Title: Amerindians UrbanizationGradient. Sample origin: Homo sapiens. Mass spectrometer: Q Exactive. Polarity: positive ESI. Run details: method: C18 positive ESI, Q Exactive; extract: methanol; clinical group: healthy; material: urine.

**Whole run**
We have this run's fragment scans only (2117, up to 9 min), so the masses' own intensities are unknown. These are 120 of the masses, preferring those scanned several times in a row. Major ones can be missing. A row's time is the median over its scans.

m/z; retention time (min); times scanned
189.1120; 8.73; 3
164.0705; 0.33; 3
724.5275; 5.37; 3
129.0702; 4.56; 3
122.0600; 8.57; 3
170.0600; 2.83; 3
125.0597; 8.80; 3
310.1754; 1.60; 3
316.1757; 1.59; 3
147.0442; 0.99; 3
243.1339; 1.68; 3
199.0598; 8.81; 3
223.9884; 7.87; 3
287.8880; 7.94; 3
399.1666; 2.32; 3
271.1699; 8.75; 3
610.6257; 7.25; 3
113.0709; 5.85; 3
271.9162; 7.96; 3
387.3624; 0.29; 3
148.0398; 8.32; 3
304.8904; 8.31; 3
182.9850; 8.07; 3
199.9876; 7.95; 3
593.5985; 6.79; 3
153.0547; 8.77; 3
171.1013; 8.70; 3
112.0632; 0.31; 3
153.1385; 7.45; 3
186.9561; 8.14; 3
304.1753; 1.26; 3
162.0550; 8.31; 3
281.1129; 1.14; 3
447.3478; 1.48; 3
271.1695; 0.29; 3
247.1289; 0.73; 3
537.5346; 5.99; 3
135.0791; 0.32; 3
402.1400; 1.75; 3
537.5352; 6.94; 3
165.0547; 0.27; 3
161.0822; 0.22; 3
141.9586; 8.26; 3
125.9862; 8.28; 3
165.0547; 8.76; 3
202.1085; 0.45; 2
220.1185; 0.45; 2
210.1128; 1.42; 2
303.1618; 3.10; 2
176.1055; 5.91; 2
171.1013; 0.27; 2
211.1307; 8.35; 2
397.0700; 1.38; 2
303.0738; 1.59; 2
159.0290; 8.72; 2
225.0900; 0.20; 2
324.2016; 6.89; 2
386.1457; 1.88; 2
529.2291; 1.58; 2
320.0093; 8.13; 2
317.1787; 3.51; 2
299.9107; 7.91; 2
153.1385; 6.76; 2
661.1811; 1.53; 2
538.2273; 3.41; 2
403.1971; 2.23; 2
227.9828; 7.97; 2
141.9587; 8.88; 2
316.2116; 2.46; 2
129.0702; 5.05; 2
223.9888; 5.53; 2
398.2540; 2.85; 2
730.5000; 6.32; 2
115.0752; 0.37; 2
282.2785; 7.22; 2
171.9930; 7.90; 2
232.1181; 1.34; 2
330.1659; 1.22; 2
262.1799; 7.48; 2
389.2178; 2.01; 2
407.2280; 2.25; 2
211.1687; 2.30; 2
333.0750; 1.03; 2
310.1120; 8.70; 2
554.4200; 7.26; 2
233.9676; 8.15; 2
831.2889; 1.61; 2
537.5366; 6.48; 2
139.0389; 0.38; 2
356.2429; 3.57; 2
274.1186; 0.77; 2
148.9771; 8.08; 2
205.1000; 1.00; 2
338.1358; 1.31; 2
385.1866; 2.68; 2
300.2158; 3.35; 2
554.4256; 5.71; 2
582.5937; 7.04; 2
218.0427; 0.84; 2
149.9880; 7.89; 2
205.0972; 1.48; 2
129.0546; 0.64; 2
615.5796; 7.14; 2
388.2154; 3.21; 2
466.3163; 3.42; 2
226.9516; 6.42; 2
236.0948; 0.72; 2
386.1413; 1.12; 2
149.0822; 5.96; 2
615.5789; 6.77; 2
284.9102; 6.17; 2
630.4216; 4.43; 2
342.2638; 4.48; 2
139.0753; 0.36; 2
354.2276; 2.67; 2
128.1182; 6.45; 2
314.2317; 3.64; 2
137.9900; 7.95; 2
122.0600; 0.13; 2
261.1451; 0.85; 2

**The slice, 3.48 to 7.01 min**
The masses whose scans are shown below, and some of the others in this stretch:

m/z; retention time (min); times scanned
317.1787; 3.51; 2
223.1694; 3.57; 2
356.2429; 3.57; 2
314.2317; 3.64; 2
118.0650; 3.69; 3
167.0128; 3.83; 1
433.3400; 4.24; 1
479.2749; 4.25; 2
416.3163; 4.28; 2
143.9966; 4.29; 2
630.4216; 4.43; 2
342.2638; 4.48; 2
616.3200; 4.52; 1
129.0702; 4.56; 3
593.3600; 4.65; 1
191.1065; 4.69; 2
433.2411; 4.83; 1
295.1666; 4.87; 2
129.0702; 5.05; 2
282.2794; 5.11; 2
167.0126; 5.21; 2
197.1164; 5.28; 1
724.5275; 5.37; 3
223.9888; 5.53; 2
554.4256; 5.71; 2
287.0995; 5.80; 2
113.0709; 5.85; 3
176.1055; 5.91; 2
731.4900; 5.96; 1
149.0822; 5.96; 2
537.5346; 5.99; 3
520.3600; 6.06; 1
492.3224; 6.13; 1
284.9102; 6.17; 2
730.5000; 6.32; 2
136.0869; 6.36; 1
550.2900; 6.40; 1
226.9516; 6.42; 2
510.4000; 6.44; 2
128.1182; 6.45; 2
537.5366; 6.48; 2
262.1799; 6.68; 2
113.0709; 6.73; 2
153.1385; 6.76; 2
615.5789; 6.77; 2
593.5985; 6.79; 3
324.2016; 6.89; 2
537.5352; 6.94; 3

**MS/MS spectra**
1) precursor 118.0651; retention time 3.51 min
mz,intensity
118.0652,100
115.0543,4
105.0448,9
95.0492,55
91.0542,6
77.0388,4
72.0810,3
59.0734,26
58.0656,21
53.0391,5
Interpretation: Losses from the precursor: HCN to 91.0542. Ion formula C8H8N+; adduct and structure open.

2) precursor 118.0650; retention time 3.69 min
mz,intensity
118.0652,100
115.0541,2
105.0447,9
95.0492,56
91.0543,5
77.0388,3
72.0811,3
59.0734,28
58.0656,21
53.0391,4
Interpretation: Peaks explained: 91.0543 C7H7+, 53.0391 C4H5+. Ion formula C8H8N+; adduct and structure open.

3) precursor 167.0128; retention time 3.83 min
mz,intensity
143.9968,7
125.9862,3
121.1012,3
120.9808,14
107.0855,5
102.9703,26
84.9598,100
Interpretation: Likely inorganic or metal-containing ion.

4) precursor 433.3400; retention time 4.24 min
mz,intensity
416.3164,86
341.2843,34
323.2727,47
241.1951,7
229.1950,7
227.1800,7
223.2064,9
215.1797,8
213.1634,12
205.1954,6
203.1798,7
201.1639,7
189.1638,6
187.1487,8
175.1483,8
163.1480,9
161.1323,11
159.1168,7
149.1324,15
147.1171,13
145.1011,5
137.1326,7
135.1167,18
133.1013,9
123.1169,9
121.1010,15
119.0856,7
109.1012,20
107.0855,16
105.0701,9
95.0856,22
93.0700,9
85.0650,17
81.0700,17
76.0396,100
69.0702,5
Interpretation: Fragments with one fitting formula: 135.1167 C10H15+, 109.1012 C8H13+, 95.0856 C7H11+, 81.0700 C6H9+, 76.0396 C2H6NO2+. Ranked ion formulas (unconfirmed): C26H45N2O3+, score 0.79. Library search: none.

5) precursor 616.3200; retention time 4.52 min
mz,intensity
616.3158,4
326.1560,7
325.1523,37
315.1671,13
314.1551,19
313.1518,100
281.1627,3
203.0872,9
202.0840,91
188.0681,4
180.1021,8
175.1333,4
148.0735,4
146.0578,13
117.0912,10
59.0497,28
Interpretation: [M+Na]+ of C33H44N4O6; best candidate, uncertain: Urobilinogen, CCC1=C(C)C(Cc2[nH]c(Cc3[nH]c(CC4NC(=O)C(C)=C4CC)c(C)c3CCC(=O)O)c(CCC(=O)O)c2C)NC1=O. Class: Tetrapyrroles and derivatives. The selected precursor is its M+1 isotope peak.

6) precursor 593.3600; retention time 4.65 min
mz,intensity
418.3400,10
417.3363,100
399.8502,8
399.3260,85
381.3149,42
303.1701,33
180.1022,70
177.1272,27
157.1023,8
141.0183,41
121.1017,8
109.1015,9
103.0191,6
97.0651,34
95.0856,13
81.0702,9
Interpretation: Fragments with one fitting formula: 121.1017 C9H13+, 109.1015 C8H13+, 97.0651 C6H9O+, 95.0856 C7H11+, 81.0702 C6H9+. No confident formula. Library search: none.

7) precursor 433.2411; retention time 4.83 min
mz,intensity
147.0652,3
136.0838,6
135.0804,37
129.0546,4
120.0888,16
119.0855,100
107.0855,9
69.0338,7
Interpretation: Fragments with one fitting formula: 119.0855 C9H11+, 107.0855 C8H11+, 69.0338 C4H5O+. No confident formula. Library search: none.

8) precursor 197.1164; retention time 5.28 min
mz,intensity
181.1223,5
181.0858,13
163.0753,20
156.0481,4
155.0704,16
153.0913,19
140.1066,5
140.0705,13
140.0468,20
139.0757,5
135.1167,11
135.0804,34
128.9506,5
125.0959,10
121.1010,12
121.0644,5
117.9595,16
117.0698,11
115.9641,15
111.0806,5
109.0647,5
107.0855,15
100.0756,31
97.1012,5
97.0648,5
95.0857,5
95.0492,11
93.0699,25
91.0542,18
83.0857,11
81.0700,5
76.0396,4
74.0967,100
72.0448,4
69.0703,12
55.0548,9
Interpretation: Losses from the precursor: C3H6 to 155.0704. Fragment formulas: 163.0753 C10H11O2+, 135.0804 C9H11O+, 93.0699 C7H9+. Ion formula C11H17O3+; adduct and structure open.

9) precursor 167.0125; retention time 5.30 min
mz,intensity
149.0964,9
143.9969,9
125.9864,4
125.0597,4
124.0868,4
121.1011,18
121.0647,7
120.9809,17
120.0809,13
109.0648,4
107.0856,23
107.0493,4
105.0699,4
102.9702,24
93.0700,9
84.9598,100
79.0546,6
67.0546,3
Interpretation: Reads as calcium adduct ion (CaC5H7N2O2+). A better scan would help confirm this.

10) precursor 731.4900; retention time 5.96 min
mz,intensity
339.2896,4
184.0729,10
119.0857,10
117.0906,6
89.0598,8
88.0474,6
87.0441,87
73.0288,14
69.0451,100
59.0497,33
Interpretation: Fragments with one fitting formula: 119.0857 C9H11+, 87.0441 C4H7O2+, 73.0288 C3H5O2+, 69.0451 C3H5N2+, 59.0497 C3H7O+. No confident formula. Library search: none.

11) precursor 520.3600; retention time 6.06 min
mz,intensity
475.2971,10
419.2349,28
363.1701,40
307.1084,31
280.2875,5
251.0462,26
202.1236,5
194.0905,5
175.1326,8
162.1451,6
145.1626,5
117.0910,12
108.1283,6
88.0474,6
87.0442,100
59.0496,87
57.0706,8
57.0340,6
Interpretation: Fragments with one fitting formula: 87.0442 C4H7O2+, 59.0496 C3H7O+, 57.0706 C4H9+, 57.0340 C3H5O+. No confident formula. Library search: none.

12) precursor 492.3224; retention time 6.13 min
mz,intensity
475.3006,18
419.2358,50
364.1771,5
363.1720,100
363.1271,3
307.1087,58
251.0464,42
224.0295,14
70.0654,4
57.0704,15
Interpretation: Peaks explained: 363.1720 C20H28O4P+, 307.1087 C16H20O4P+. [M+NH4]+ of C28H43O4P; best candidate, uncertain: bis(2,4-ditert-butylphenyl) hydrogen phosphate, CC(C)(C)c1ccc(OP(=O)(O)Oc2ccc(C(C)(C)C)cc2C(C)(C)C)c(C(C)(C)C)c1. Class: Organic phosphoric acids and derivatives.
Chance of each structure for C28H43O4P [M+NH4]+:
bis(2,4-ditert-butylphenyl) hydrogen phosphate, CC(C)(C)c1ccc(OP(=O)(O)Oc2ccc(C(C)(C)C)cc2C(C)(C)C)c(C(C)(C)C)c1, p=0.63
bis(2,6-ditert-butylphenyl) hydrogen phosphate, CC(C)(C)c1cccc(C(C)(C)C)c1OP(=O)(O)Oc1c(C(C)(C)C)cccc1C(C)(C)C, p=0.04
bis(3,5-ditert-butylphenyl) hydrogen phosphate, CC(C)(C)c1cc(OP(=O)(O)Oc2cc(C(C)(C)C)cc(C(C)(C)C)c2)cc(C(C)(C)C)c1, p=0.03
other, p=0.30

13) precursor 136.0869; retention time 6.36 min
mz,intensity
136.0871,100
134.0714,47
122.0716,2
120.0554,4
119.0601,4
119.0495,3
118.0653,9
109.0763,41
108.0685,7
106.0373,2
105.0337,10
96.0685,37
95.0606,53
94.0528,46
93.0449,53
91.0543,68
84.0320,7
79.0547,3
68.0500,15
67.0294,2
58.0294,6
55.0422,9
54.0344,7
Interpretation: Losses from the precursor: HCN to 109.0763. Fragment formulas: 109.0763 C6H9N2+, 95.0606 C5H7N2+, 93.0449 C5H5N2+, 68.0500 C4H6N+. Ion formula C7H10N3+; adduct and structure open.

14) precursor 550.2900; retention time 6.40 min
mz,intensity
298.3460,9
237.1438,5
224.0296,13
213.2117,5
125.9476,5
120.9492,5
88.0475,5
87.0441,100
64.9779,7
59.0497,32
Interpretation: Fragments with one fitting formula: 87.0441 C4H7O2+, 59.0497 C3H7O+. Ranked ion formulas (unconfirmed): C27H46NNaO7P+, score 0.26. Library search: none.

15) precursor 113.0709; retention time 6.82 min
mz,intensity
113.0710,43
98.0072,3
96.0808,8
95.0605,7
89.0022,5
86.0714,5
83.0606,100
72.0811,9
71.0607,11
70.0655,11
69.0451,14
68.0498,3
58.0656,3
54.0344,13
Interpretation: Losses from the precursor: CH2O to 83.0606, C2H2O to 71.0607, HNCO to 70.0655. Assigned product ions: 83.0606 C4H7N2+, 69.0451 C3H5N2+. Ion C5H9N2O+, likely [M+H]+ of C5H8N2O; structure open.

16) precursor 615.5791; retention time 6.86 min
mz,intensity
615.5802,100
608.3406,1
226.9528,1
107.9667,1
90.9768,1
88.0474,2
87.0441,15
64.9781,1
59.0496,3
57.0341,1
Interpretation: [M+Na]+ of C38H76N2O2; a weak lead is CCCCCCCCCCCCCCCCCC(=O)NCCNC(=O)CCCCCCCCCCCCCCCCC or something close to it. Another ion of the same compound would help confirm this.

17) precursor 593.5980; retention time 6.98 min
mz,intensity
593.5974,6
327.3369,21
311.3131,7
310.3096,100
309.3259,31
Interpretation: Elutes with scan 16, and the two masses fit one molecule, C38H76N2O2, as [M+Na]+ there and [M+H]+ here. Assigned product ions: 327.3369 C20H43N2O+, 310.3096 C20H40NO+, 309.3259 C20H41N2+. Likely CCCCCCCCCCCCCCCCCC(=O)NCCNC(=O)CCCCCCCCCCCCCCCCC or a close isomer (C38H76N2O2, [M+H]+).

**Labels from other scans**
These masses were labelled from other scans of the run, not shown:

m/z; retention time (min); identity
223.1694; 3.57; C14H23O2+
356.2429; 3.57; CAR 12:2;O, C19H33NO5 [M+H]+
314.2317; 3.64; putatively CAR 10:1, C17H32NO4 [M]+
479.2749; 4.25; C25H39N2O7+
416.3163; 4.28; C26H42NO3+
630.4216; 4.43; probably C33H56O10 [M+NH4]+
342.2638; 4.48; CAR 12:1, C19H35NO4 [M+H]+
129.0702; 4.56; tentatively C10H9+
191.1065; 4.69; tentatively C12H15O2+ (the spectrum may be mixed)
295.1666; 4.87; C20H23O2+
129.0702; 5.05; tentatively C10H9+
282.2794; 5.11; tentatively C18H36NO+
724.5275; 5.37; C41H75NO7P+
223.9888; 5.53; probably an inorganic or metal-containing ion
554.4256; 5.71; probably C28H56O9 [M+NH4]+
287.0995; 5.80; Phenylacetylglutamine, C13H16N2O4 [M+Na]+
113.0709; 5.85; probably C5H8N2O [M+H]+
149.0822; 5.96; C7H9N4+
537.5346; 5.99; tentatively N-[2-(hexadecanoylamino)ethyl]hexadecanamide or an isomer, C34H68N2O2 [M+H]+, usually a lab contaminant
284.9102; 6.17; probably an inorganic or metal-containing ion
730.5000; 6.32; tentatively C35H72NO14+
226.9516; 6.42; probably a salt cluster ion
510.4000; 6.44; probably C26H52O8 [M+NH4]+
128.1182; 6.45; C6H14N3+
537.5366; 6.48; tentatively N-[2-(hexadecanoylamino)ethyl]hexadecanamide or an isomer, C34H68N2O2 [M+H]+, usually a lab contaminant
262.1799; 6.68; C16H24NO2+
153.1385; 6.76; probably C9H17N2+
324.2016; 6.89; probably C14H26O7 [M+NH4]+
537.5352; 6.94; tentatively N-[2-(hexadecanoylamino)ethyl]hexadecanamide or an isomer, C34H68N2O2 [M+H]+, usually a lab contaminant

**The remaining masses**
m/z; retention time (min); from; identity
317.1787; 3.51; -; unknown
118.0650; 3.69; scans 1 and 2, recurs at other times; probably C8H8N+ (perhaps background, or a peak's tail)
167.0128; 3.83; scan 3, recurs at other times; probably an inorganic or metal-containing ion (perhaps background, or a peak's tail)
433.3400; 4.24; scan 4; unknown
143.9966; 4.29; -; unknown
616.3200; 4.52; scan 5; perhaps an isotope peak of C33H44N4NaO6+
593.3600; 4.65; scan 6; unknown
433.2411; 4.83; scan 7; unknown
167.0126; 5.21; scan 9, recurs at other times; probably a calcium adduct ion (perhaps background, or a peak's tail)
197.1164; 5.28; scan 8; C11H17O3+
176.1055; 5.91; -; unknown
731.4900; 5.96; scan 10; unknown
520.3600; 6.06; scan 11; unknown
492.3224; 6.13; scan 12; tentatively bis(2,4-ditert-butylphenyl) hydrogen phosphate, C28H43O4P [M+NH4]+, usually a lab contaminant
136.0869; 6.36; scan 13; C7H10N3+
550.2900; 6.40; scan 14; unknown
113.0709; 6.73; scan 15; probably C5H8N2O [M+H]+
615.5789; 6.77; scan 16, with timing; probably [M+Na]+ of the molecule that gives 593.5985 (C38H76N2O2), usually a lab contaminant
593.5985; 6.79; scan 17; likely CCCCCCCCCCCCCCCCCC(=O)NCCNC(=O)CCCCCCCCCCCCCCCCC or an isomer, C38H76N2O2 [M+H]+, usually a lab contaminant

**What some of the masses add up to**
- At 6.79 min, 2 masses probably come from one molecule, likely CCCCCCCCCCCCCCCCCC(=O)NCCNC(=O)CCCCCCCCCCCCCCCCC or an isomer (C38H76N2O2), usually a lab contaminant: 593.5985 [M+H]+ and 615.5789 [M+Na]+.